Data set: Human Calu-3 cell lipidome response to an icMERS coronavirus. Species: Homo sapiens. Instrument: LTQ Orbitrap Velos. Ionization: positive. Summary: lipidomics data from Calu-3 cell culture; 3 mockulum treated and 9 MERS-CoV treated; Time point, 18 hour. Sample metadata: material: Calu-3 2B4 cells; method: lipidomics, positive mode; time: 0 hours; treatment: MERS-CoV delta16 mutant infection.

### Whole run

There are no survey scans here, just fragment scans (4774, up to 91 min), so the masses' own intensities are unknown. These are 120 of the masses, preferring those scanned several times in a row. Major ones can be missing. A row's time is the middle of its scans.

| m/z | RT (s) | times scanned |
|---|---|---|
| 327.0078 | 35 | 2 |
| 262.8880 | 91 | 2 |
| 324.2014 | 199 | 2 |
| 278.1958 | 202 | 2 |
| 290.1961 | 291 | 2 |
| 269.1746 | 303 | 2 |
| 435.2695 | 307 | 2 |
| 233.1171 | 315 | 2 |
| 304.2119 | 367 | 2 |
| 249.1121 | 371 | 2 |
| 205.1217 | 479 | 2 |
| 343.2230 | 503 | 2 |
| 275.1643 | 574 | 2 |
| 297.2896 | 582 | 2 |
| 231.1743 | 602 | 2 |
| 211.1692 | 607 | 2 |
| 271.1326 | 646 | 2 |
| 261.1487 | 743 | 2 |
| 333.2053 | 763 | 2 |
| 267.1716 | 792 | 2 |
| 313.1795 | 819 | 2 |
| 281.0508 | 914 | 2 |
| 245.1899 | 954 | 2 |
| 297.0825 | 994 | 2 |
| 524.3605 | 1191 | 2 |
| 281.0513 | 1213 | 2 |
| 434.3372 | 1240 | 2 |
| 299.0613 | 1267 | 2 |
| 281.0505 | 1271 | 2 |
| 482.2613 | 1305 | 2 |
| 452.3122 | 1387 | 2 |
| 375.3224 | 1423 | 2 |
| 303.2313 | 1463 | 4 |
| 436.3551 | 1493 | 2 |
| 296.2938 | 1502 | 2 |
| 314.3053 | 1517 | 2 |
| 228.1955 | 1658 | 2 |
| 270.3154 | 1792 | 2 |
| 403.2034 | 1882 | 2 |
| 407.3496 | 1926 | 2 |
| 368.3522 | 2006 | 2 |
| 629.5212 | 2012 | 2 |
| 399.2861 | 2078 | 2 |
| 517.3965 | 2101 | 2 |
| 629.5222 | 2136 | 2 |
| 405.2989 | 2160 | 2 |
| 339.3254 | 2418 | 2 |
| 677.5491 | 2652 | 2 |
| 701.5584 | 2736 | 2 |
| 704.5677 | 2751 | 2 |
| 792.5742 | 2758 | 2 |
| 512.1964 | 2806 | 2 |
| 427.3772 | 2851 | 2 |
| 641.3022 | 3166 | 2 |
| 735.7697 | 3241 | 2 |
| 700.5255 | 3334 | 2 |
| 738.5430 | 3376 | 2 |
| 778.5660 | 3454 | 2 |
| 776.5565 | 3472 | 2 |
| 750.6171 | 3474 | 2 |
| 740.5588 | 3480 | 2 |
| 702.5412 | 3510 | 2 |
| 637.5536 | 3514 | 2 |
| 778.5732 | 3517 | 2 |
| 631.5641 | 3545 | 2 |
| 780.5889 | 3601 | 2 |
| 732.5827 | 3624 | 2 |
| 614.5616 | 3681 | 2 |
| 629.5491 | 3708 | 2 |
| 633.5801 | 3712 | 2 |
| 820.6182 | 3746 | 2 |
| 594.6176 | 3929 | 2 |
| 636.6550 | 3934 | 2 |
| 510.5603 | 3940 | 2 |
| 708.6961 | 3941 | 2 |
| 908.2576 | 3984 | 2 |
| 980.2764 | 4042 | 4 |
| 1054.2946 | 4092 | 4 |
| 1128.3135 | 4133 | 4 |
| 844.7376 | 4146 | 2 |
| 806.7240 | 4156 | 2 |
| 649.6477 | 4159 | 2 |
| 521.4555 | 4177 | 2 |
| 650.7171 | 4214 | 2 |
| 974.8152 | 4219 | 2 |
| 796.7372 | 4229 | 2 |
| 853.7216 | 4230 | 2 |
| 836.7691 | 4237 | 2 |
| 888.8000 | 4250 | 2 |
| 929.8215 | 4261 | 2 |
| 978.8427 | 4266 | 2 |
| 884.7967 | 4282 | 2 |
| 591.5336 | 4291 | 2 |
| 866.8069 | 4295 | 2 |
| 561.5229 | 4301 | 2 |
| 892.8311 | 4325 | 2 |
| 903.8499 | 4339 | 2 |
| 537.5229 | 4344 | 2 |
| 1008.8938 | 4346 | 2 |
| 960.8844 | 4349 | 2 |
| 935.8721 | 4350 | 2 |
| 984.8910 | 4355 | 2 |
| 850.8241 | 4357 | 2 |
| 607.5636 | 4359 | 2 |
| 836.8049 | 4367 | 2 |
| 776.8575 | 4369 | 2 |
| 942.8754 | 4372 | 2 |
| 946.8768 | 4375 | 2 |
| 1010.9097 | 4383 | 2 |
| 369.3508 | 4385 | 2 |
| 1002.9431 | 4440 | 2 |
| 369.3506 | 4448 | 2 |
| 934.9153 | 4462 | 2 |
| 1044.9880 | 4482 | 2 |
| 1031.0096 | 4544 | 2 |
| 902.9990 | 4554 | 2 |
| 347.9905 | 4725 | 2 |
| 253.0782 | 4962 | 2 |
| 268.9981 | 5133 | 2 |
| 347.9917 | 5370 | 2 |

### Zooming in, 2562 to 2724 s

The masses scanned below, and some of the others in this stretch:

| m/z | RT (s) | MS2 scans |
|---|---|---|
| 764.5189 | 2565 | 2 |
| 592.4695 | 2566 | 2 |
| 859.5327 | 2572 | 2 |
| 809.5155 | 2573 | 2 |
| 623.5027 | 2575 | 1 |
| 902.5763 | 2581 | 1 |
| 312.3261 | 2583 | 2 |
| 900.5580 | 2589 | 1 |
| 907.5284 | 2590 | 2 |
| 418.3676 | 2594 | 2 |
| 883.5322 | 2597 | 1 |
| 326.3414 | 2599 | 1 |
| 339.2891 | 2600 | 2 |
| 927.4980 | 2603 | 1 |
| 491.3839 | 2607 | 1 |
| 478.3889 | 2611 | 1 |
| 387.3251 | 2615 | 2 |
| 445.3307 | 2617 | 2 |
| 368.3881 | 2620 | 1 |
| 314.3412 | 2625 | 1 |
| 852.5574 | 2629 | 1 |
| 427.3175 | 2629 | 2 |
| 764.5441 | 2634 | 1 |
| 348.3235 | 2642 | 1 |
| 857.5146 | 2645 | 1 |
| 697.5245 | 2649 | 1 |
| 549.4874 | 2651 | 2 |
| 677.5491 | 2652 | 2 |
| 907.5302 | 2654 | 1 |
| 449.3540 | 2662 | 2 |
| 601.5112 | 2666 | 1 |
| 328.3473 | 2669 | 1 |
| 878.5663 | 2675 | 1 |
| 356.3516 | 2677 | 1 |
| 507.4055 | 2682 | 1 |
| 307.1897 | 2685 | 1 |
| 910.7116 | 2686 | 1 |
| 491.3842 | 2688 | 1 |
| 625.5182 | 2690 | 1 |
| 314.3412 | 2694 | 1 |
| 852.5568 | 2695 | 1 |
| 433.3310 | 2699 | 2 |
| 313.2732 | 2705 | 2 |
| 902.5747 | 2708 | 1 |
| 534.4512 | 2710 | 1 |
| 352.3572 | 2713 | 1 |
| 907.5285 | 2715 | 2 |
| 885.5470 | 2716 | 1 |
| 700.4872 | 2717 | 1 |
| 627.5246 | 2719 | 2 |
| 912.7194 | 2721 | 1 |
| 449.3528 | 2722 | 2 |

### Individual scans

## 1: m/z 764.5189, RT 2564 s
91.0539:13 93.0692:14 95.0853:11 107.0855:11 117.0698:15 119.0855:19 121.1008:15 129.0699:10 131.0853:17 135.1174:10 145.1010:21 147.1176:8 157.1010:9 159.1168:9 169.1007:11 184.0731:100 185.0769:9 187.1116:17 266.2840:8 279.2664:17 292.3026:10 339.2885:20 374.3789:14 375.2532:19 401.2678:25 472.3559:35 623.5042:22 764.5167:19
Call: Ion formula probably C43H75NO8P+. Estimated probability 0.74. Likely class: Glycerophospholipids.
Peak formulas, by exact mass:
- 91.0539 C7H7+
- 93.0692 C7H9+
- 95.0853 C7H11+
- 107.0855 C8H11+
- 117.0698 C9H9+
- 119.0855 C9H11+
- 121.1008 C9H13+
- 129.0699 C10H9+
- 131.0853 C10H11+
- 135.1174 C10H15+
- 145.1010 C11H13+
- 147.1176 C11H15+
- 157.1010 C12H13+
- 159.1168 C12H15+
- 169.1007 C13H13+
- 184.0731 C5H15NO4P+
- 187.1116 C13H15O+
- 266.2840 C18H36N+
- 339.2885 C21H39O3+
- 374.3789 C26H48N+
- 375.2532 C23H35O4+
- 401.2678 C25H37O4+
- 472.3559 C26H51NO4P+
- 623.5042 C41H67O4+
- 764.5167 C43H75NO8P+ precursor

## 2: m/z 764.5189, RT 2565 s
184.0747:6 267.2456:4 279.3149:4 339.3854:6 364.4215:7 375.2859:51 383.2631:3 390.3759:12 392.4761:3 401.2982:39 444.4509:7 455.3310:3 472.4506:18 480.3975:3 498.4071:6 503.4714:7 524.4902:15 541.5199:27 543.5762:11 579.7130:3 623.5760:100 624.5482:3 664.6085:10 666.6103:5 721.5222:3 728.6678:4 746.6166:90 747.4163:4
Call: Ion formula probably C43H75NO8P+. This scan alone may not settle the call. Much of the strong signal is not assigned to this ion.

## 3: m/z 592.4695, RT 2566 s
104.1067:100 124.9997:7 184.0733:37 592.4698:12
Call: Likely formula C32H66NO6P ([M+H]+, ion C32H67NO6P+). Estimated probability 0.98. Likely class: Glycerophospholipids.
Peak formulas, by exact mass:
- 104.1067 C5H14NO+
- 124.9997 C2H6O4P+
- 184.0733 C5H15NO4P+
- 592.4698 C32H67NO6P+ precursor

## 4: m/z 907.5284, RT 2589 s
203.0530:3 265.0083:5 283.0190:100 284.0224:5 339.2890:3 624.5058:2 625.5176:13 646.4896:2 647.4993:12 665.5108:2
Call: Likely formula C47H81O13P ([M+Na]+, ion C47H81NaO13P+). Estimated probability 0.98. Likely class: Glycerophospholipids.
Peak formulas, by exact mass:
- 265.0083 C6H11NaO8P+
- 283.0190 C6H13NaO9P+

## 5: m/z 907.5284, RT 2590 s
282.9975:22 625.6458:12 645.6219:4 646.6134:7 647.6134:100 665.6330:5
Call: Likely formula C47H81O13P ([M+Na]+, ion C47H81NaO13P+). Estimated probability 0.91. Likely class: Glycerophospholipids. This scan alone may not settle the call.
Peak formulas, by exact mass:
- 282.9975 C9H9NaO7P+

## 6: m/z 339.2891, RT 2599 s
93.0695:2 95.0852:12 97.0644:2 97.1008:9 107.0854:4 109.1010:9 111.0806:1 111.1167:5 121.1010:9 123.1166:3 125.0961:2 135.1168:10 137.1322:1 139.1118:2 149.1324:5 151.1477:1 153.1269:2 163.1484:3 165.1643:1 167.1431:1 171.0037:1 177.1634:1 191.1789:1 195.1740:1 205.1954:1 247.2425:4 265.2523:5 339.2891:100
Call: Likely formula C21H40O4 ([M+H-H2O]+, ion C21H39O3+). Estimated probability 0.84.
Peak formulas, by exact mass:
- 93.0695 C7H9+
- 95.0852 C7H11+
- 97.0644 C6H9O+
- 97.1008 C7H13+
- 107.0854 C8H11+
- 109.1010 C8H13+
- 111.0806 C7H11O+
- 111.1167 C8H15+
- 121.1010 C9H13+
- 123.1166 C9H15+
- 125.0961 C8H13O+
- 135.1168 C10H15+
- 137.1322 C10H17+
- 139.1118 C9H15O+
- 149.1324 C11H17+
- 151.1477 C11H19+
- 153.1269 C10H17O+
- 163.1484 C12H19+
- 165.1643 C12H21+
- 167.1431 C11H19O+
- 177.1634 C13H21+
- 191.1789 C14H23+
- 195.1740 C13H23O+
- 205.1954 C15H25+
- 247.2425 C18H31+ (C3H8O3 lost)
- 265.2523 C18H33O+ (C3H6O2 lost)
- 339.2891 C21H39O3+ precursor

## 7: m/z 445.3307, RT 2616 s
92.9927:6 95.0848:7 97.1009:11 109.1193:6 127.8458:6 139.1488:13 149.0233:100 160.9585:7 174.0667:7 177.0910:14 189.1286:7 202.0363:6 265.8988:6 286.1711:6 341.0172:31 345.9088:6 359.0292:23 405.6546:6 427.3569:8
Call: Likely formula C28H44O4 ([M+H]+, ion C28H45O4+). Estimated probability 0.79.
Peak formulas, by exact mass:
- 95.0848 C7H11+
- 97.1009 C7H13+
- 139.1488 C10H19+
- 149.0233 C8H5O3+
- 177.0910 C11H13O2+
Ranked candidates for C28H44O4 [M+H]+:
- CCCCCCC=CCCOC(=O)c1ccccc1C(=O)OCCCCCCCCCC (in silico) (0.11)
- none of these (0.89)

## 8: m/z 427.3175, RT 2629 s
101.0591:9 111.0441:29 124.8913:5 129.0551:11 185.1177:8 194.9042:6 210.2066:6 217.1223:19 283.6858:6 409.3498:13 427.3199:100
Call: Small ions: 129.0551 C6H9O3+, 111.0441 C6H7O2+. No formula scored well. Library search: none.

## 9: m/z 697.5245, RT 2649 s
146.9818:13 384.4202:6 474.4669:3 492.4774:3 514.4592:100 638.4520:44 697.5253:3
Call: Lipid SM 32:1;O2 (C37H75N2O6P, [M+Na]+); chains and positions are not fixed. Estimated probability 0.97.
Peak formulas, by exact mass:
- 146.9818 C2H5NaO4P+
- 384.4202 C25H54NO+
- 514.4592 C32H61NNaO2+
- 638.4520 C34H66NNaO6P+ (C3H9N lost)
- 697.5253 C37H75N2NaO6P+ precursor

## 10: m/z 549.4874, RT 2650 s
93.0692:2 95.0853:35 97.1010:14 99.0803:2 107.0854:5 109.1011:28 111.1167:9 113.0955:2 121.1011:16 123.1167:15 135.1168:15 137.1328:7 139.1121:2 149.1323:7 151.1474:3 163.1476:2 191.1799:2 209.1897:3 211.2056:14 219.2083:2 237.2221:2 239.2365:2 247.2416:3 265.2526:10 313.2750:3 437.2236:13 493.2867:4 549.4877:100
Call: Likely formula C35H66O5 ([M+H-H2O]+, ion C35H65O4+). Estimated probability 0.89. Likely class: Glycerolipids.
Peak formulas, by exact mass:
- 93.0692 C7H9+
- 95.0853 C7H11+
- 97.1010 C7H13+
- 99.0803 C6H11O+
- 107.0854 C8H11+
- 109.1011 C8H13+
- 111.1167 C8H15+
- 113.0955 C7H13O+
- 121.1011 C9H13+
- 123.1167 C9H15+
- 135.1168 C10H15+
- 137.1328 C10H17+
- 139.1121 C9H15O+
- 149.1323 C11H17+
- 151.1474 C11H19+
- 163.1476 C12H19+
- 191.1799 C14H23+
- 209.1897 C14H25O+
- 211.2056 C14H27O+
- 237.2221 C16H29O+
- 239.2365 C16H31O+
- 247.2416 C18H31+
- 265.2526 C18H33O+
- 549.4877 C35H65O4+ precursor

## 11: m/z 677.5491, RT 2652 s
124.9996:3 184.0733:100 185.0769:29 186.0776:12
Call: Likely inorganic or metal-containing ion. This scan alone may not settle the call. Estimated probability 0.78.

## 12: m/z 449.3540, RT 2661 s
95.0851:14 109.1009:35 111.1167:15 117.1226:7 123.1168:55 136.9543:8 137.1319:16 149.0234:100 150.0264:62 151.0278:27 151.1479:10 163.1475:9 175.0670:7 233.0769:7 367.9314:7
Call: Small ions: 163.1475 C12H19+, 151.1479 C11H19+, 137.1319 C10H17+, 123.1168 C9H15+, 111.1167 C8H15+, 109.1009 C8H13+, 95.0851 C7H11+. No formula scored well. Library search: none.

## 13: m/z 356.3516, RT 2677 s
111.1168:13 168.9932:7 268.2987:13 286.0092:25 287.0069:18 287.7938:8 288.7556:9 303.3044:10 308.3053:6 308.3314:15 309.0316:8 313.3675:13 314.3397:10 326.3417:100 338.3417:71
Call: Ion formula C22H46NO2+; adduct and structure open. Estimated probability 0.99.
Peak formulas, by exact mass:
- 111.1168 C8H15+
- 268.2987 C18H38N+ (C4H8O2 lost)
- 303.3044 C22H39+ (2 H2O + NH3 lost)
- 308.3314 C21H42N+ (CH4O2 lost)
- 326.3417 C21H44NO+ (CH2O lost)
- 338.3417 C22H44NO+ (H2O lost)

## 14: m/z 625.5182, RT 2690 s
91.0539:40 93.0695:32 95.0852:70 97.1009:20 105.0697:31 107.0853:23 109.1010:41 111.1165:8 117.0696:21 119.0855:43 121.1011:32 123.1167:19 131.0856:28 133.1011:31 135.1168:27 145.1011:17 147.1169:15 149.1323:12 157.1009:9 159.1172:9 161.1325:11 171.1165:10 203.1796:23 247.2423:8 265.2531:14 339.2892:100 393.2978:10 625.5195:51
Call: Likely formula C41H70O5 ([M+H-H2O]+, ion C41H69O4+). Estimated probability 0.98. Likely class: Glycerolipids.
Peak formulas, by exact mass:
- 91.0539 C7H7+
- 93.0695 C7H9+
- 95.0852 C7H11+
- 97.1009 C7H13+
- 105.0697 C8H9+
- 107.0853 C8H11+
- 109.1010 C8H13+
- 111.1165 C8H15+
- 117.0696 C9H9+
- 119.0855 C9H11+
- 121.1011 C9H13+
- 123.1167 C9H15+
- 131.0856 C10H11+
- 133.1011 C10H13+
- 135.1168 C10H15+
- 145.1011 C11H13+
- 147.1169 C11H15+
- 149.1323 C11H17+
- 157.1009 C12H13+
- 159.1172 C12H15+
- 161.1325 C12H17+
- 171.1165 C13H15+
- 203.1796 C15H23+
- 247.2423 C18H31+
- 265.2531 C18H33O+
- 339.2892 C21H39O3+
- 625.5195 C41H69O4+ precursor

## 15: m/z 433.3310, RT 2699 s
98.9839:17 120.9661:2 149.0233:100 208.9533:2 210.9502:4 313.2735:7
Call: Ion formula probably C27H45O4+. Estimated probability 0.58.
Peak formulas, by exact mass:
- 149.0233 C8H5O3+
- 313.2735 C19H37O3+
Ranked candidates for C27H44O4 [M+H]+:
- 2-O-decyl 1-O-nonyl benzene-1,2-dicarboxylate, CCCCCCCCCCOC(=O)c1ccccc1C(=O)OCCCCCCCCC (0.16)
- none of these (0.84)

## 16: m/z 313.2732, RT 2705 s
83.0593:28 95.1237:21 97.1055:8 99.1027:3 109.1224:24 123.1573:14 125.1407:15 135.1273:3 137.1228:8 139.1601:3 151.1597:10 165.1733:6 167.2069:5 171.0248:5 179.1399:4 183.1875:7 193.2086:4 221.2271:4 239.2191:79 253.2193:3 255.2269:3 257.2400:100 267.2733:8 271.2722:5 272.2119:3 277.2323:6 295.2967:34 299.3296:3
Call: Ion formula C19H37O3+; adduct and structure open. This scan alone may not settle the call. Much of the strong signal is not assigned to this ion.

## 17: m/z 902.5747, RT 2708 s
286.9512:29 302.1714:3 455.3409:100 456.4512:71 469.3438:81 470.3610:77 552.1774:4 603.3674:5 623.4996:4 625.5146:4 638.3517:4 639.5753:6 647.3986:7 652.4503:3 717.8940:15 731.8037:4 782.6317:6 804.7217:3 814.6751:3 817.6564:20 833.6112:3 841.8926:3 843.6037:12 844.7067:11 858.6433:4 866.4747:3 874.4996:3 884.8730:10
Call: Ion formula probably C47H85NO13P+. Estimated probability 0.55.
Peak formulas, by exact mass:
- 455.3409 C29H45NO3+•
- 469.3438 C27H50O4P+
- 603.3674 C31H56O9P+

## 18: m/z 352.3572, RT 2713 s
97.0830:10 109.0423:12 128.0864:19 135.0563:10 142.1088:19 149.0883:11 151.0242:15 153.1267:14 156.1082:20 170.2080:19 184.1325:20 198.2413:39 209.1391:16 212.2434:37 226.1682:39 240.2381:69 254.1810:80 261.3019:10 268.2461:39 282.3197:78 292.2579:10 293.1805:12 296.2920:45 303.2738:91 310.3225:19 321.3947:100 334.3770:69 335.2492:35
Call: Small ions: 142.1088 C5H12N5+. No formula scored well. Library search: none.

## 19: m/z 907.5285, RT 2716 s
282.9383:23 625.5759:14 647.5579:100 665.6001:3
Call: Likely formula C47H81O13P ([M+Na]+, ion C47H81NaO13P+). Estimated probability 0.91. Likely class: Glycerophospholipids. This scan alone may not settle the call.
Peak formulas, by exact mass:
- 625.5759 C39H77O5+

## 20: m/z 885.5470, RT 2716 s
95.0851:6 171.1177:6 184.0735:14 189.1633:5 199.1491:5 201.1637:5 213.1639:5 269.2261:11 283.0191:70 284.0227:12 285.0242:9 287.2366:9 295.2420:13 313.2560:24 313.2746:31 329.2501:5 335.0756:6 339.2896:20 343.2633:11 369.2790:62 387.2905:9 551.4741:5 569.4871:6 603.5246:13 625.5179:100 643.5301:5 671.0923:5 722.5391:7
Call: Appears at about the same time as scan 19, and the two masses fit one molecule, C47H81O13P, as [M+Na]+ there and [M+H]+ here. So this ion is probably C47H82O13P+.
Peak formulas, by exact mass:
- 95.0851 C7H11+
- 171.1177 C13H15+
- 189.1633 C14H21+
- 201.1637 C15H21+
- 213.1639 C16H21+
- 269.2261 C20H29+
- 287.2366 C20H31O+
- 295.2420 C22H31+
- 313.2746 C19H37O3+
- 335.0756 C16H15O8+
- 339.2896 C21H39O3+
- 343.2633 C23H35O2+
- 369.2790 C25H37O2+
- 387.2905 C25H39O3+
- 643.5301 C41H71O5+

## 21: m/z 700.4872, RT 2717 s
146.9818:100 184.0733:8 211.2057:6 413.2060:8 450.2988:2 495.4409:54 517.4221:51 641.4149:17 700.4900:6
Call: C36H72NO8P, [M+Na]+: PC 28:0 or an isomer (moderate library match). Compound class: phosphatidylcholine.
Peak formulas, by exact mass:
- 146.9818 C2H5NaO4P+
- 211.2057 C14H27O+
- 413.2060 C19H35NaO6P+
- 450.2988 C22H45NO6P+
- 495.4409 C31H59O4+
- 517.4221 C31H58NaO4+
- 700.4900 C36H72NNaO8P+ precursor

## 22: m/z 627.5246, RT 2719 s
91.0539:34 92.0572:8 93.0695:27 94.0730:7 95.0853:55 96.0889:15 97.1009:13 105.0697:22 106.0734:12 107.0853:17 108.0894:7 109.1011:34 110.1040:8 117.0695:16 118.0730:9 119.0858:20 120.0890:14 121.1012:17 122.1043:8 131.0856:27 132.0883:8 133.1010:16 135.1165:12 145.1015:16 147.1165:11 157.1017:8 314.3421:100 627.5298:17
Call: Small ions: 157.1017 C12H13+, 147.1165 C11H15+, 145.1015 C11H13+, 135.1165 C10H15+, 133.1010 C10H13+, 131.0856 C10H11+, 121.1012 C9H13+, 119.0858 C9H11+, 117.0695 C9H9+, 109.1011 C8H13+, 107.0853 C8H11+, 105.0697 C8H9+, 97.1009 C7H13+, 95.0853 C7H11+, 93.0695 C7H9+, 91.0539 C7H7+. No formula scored well. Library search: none.

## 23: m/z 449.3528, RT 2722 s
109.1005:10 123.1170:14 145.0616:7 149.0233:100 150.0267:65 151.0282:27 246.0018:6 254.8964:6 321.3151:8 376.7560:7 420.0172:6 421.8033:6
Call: Small ions: 123.1170 C9H15+, 109.1005 C8H13+. No formula scored well. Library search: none.

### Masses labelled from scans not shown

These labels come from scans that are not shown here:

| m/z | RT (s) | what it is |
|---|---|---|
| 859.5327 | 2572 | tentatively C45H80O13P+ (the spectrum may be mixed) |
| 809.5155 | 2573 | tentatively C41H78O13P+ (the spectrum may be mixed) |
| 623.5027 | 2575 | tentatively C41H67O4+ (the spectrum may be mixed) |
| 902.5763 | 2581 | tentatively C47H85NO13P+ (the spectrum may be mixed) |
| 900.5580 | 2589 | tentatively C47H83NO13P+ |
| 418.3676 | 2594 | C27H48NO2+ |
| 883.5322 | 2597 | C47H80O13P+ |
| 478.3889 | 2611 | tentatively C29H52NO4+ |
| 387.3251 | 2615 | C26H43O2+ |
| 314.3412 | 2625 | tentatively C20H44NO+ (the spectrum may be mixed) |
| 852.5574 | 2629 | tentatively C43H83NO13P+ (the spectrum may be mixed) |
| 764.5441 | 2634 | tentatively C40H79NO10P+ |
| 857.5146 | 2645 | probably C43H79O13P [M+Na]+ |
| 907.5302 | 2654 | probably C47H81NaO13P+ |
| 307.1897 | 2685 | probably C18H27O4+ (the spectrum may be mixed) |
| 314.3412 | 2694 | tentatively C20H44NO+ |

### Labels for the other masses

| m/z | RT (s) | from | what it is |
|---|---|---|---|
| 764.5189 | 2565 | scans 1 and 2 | tentatively C43H75NO8P+ |
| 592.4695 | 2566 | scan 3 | probably C32H66NO6P [M+H]+ |
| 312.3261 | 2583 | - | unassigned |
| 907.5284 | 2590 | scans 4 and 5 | probably C47H81O13P [M+Na]+ |
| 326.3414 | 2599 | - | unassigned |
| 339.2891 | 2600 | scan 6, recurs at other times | probably C21H40O4 [M+H-H2O]+ (perhaps background, or a peak's tail) |
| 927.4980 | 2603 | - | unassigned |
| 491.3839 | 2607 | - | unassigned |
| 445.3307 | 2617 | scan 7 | probably C28H44O4 [M+H]+ |
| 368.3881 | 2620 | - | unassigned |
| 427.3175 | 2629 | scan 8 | unassigned |
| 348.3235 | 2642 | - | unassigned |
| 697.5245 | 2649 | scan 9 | SM 32:1;O2, C37H75N2O6P [M+Na]+ |
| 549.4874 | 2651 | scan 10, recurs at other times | probably C35H66O5 [M+H-H2O]+ (perhaps background, or a peak's tail) |
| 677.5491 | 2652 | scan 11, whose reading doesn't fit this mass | unassigned |
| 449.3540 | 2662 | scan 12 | unassigned |
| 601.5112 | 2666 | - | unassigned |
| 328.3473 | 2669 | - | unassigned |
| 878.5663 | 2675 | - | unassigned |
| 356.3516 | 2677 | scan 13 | C22H46NO2+ |
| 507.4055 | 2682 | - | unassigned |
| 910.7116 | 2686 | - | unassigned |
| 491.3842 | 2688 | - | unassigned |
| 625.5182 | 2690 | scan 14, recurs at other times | probably C41H70O5 [M+H-H2O]+ (perhaps background, or a peak's tail) |
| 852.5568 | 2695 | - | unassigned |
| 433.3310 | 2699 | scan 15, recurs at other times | tentatively C27H45O4+ (perhaps background, or a peak's tail) |
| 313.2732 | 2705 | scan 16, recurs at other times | probably C19H37O3+ (the spectrum may be mixed) (perhaps background, or a peak's tail) |
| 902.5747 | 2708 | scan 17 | tentatively C47H85NO13P+ |
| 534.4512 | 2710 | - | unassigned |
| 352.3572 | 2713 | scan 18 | unassigned |
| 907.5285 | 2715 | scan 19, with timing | probably [M+Na]+ of the molecule that gives 885.5470 (C47H81O13P) |
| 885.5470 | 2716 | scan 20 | probably C47H81O13P [M+H]+ |
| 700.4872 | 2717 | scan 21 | tentatively PC 28:0 or an isomer, C36H72NO8P [M+Na]+ |
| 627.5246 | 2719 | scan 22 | unassigned |
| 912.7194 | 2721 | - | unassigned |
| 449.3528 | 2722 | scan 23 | unassigned |

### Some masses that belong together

- At 2716 s, 2 masses probably come from one molecule, C47H81O13P: 885.5470 [M+H]+ and 907.5285 [M+Na]+.